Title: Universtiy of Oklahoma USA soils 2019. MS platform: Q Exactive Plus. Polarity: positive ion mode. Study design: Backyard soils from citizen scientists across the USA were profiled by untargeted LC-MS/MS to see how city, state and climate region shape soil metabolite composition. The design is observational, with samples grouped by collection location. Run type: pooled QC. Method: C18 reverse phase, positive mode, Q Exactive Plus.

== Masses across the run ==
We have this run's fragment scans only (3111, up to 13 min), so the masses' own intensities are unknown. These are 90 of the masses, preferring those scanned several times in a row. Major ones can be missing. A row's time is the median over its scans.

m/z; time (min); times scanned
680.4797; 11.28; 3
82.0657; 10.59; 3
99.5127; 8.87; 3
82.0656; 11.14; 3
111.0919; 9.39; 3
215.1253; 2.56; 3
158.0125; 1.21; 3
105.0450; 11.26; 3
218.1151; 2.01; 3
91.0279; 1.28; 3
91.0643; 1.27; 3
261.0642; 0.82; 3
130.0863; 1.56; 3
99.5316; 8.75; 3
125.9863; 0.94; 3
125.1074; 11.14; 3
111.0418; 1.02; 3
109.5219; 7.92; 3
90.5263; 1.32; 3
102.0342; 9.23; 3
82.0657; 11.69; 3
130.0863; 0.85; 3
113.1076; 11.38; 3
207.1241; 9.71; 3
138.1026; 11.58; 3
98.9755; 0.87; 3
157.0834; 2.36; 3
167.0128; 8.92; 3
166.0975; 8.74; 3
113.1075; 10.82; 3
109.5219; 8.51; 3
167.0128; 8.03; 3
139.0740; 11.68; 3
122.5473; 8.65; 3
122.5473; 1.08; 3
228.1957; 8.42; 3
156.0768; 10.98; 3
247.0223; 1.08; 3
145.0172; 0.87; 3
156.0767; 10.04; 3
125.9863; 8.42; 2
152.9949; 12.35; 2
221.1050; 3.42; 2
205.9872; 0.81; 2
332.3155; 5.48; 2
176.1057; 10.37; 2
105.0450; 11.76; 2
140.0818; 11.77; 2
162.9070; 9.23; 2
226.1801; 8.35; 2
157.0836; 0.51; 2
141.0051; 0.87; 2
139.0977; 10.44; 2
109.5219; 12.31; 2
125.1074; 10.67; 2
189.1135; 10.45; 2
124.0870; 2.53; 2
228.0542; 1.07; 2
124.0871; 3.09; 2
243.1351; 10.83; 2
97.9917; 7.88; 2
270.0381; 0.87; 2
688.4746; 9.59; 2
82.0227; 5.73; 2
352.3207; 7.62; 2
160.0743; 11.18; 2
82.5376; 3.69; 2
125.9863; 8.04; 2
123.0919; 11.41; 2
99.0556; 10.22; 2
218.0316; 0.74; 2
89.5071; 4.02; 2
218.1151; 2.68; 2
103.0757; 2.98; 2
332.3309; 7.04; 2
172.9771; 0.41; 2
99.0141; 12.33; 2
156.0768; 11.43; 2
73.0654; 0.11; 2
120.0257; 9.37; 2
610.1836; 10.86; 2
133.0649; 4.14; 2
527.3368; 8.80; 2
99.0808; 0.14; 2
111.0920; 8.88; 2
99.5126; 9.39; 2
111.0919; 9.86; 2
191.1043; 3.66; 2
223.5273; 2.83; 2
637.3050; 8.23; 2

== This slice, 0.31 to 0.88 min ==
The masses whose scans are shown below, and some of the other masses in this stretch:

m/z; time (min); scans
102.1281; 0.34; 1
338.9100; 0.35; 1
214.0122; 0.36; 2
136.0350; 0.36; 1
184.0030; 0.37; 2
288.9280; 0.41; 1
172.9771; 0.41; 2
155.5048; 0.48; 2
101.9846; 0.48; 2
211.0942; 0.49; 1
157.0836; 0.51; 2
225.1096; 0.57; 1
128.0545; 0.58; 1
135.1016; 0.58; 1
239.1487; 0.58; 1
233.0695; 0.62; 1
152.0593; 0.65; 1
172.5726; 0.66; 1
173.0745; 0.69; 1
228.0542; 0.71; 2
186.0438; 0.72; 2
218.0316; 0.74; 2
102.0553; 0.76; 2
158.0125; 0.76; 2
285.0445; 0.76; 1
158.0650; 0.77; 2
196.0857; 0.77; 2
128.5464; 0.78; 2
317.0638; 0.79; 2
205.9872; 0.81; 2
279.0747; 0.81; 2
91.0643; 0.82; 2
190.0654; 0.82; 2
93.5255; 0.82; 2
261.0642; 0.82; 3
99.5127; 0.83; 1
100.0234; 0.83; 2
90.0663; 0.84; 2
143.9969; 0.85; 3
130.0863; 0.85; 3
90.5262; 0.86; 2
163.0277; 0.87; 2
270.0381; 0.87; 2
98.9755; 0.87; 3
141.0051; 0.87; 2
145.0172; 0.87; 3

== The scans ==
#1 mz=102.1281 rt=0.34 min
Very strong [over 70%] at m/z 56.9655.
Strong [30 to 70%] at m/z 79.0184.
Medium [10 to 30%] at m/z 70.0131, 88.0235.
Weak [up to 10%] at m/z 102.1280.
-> Ion formula probably C6H16N+. This spectrum alone may not be enough to confirm it. Much of the strong signal is not assigned to this ion.

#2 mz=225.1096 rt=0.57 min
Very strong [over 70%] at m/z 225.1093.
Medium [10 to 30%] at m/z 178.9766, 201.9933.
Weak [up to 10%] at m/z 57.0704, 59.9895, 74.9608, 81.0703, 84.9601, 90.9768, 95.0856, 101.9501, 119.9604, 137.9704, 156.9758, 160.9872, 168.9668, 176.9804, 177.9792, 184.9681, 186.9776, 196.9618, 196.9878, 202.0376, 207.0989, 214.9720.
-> Ion formula probably C10H18NaO4+. This spectrum alone may not be enough to confirm it.

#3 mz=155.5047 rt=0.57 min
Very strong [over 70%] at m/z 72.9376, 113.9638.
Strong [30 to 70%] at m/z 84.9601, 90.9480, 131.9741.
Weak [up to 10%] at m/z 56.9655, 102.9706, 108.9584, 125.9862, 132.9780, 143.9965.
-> Likely inorganic or metal-containing ion. Estimated probability 0.80.

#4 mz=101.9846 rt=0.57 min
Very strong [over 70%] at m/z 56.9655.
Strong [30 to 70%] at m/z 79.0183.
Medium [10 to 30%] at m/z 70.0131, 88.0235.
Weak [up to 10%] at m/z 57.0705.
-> Unknown.

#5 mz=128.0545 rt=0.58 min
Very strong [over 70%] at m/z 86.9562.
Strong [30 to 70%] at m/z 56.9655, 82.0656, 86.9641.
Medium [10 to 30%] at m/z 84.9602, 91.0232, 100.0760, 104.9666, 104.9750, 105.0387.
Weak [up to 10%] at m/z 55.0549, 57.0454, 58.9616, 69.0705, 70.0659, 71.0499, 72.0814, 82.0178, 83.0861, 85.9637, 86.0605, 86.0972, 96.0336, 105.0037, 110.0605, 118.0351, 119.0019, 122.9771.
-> By mass alone: 82.0656 C5H8N+, 55.0549 C4H7+.

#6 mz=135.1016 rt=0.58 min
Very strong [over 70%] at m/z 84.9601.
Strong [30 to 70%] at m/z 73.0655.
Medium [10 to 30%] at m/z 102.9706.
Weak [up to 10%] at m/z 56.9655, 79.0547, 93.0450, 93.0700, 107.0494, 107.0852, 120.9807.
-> The ion is C6H15O3+. Much of the strong signal is not assigned to this ion.

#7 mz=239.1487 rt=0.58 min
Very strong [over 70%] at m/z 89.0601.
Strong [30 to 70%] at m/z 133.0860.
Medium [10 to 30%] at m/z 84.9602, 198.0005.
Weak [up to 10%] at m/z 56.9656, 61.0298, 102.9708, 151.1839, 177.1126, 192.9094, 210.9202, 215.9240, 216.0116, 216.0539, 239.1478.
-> Likely pentaethylene glycol, OCCOCCOCCOCCOCCO (C10H22O6, [M+H]+). Estimated probability 0.84. Likely class: Organooxygen compounds.
Peaks: m/z 239.1478 C10H23O6+ precursor; m/z 177.1126 C8H17O4+ (loss of C2H6O2); m/z 133.0860 C6H13O3+; m/z 89.0601 C4H9O2+
Candidates for C10H22O6 [M+H]+, with the chance of each: 0.84 pentaethylene glycol, OCCOCCOCCOCCOCCO; 0.16 other

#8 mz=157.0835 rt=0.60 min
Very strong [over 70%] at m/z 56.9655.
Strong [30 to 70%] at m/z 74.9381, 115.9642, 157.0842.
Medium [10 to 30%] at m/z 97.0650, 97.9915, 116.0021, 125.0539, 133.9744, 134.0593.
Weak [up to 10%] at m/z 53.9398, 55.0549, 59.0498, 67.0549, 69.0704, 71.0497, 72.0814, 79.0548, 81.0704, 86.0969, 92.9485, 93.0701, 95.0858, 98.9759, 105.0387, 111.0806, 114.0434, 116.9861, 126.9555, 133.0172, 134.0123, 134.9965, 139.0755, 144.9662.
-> The ion is C6H14NaO3+. This ion alone may not settle the call. Much of the strong signal is not assigned to this ion.

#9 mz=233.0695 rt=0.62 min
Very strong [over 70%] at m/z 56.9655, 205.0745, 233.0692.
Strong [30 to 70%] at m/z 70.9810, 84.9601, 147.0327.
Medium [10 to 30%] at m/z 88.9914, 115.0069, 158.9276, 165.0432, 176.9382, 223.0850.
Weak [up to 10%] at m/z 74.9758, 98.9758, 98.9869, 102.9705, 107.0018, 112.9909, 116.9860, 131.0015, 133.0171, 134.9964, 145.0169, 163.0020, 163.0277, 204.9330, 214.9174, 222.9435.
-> Likely calcium adduct ion: CaC8H17O5+. Estimated probability 0.68.

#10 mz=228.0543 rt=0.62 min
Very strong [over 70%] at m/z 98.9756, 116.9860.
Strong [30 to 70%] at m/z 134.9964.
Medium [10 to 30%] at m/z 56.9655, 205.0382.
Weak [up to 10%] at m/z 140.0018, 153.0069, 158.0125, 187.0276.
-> Likely calcium adduct ion: CaC8H14NO4+. Estimated probability 0.91.

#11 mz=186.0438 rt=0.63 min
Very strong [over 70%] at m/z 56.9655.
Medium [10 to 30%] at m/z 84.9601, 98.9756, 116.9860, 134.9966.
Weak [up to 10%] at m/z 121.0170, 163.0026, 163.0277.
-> Likely calcium adduct ion: CaC6H12NO3+. Estimated probability 0.90.

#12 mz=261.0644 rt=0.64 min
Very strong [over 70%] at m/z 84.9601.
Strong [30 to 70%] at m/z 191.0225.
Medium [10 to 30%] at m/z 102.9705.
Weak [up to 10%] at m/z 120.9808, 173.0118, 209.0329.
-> Likely calcium adduct ion: CaC9H17O6+. Estimated probability 0.92.

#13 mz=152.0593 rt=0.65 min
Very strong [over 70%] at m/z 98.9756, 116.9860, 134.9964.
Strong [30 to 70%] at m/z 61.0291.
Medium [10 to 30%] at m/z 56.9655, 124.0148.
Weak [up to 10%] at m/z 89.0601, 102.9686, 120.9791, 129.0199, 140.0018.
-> By mass alone: 89.0601 C4H9O2+.

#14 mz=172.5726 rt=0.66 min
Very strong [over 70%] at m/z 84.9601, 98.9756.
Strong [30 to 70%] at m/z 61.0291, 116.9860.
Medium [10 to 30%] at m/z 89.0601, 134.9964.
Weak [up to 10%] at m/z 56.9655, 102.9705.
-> Likely inorganic or metal-containing ion. A better scan would help confirm this. Estimated probability 0.78.

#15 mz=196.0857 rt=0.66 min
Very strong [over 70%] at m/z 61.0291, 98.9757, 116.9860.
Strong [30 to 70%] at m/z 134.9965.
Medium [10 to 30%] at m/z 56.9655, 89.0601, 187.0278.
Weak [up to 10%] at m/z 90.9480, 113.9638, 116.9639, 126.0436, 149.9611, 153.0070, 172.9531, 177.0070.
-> Likely calcium adduct ion: CaC5H18NO4+. Estimated probability 0.63.

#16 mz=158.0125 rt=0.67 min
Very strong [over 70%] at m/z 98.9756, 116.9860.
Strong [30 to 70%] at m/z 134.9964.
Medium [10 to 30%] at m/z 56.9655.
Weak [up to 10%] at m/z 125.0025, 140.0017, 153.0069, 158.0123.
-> Likely calcium adduct ion: CaC4H8NO3+. Estimated probability 0.91.

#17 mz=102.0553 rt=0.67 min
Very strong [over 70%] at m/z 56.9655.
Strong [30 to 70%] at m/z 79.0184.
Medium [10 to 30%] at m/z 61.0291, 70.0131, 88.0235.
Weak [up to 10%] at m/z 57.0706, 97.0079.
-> Ion formula probably C4H8NO2+. Much of the strong signal is not assigned to this ion.

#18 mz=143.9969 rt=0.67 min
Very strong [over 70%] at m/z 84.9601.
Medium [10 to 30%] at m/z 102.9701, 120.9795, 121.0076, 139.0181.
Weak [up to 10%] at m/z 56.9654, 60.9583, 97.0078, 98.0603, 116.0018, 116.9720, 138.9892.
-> Likely calcium adduct ion: CaC4H5N2Na+. Estimated probability 0.80.

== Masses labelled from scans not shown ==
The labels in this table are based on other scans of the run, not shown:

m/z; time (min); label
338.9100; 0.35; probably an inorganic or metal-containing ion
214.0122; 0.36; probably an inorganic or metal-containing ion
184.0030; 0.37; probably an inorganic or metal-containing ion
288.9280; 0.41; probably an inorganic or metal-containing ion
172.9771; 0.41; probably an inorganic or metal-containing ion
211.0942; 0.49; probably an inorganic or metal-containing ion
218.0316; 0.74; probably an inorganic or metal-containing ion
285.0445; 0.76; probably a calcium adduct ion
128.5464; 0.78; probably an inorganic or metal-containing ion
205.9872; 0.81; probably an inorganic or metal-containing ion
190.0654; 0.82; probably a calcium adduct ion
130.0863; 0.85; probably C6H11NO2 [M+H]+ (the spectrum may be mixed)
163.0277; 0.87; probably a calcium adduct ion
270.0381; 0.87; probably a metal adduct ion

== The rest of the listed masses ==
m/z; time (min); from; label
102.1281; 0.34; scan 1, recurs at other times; tentatively C6H16N+ (the spectrum may be mixed) (perhaps background, or a peak's tail)
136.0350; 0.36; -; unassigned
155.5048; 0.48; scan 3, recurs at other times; probably an inorganic or metal-containing ion (perhaps background, or a peak's tail)
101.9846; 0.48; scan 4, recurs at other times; unassigned (perhaps background, or a peak's tail)
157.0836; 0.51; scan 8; probably C6H14NaO3+ (the spectrum may be mixed)
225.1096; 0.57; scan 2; tentatively C10H18NaO4+
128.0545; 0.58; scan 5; unassigned
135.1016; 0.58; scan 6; probably C6H15O3+ (the spectrum may be mixed)
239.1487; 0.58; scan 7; likely pentaethylene glycol, C10H22O6 [M+H]+, usually a lab contaminant
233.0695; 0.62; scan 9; probably a calcium adduct ion
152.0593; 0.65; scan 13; unassigned
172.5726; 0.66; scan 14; probably an inorganic or metal-containing ion
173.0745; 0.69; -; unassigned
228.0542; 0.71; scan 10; probably a calcium adduct ion
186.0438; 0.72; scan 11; probably a calcium adduct ion
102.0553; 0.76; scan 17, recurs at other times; tentatively C4H8NO2+ (the spectrum may be mixed) (perhaps background, or a peak's tail)
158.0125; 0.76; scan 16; probably a calcium adduct ion
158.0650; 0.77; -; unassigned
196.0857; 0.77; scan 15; probably a calcium adduct ion
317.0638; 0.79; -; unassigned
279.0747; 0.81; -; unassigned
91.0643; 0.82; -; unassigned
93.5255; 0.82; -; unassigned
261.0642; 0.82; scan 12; probably a calcium adduct ion
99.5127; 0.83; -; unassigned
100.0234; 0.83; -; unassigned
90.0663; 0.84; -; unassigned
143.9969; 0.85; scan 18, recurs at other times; probably a calcium adduct ion (perhaps background, or a peak's tail)
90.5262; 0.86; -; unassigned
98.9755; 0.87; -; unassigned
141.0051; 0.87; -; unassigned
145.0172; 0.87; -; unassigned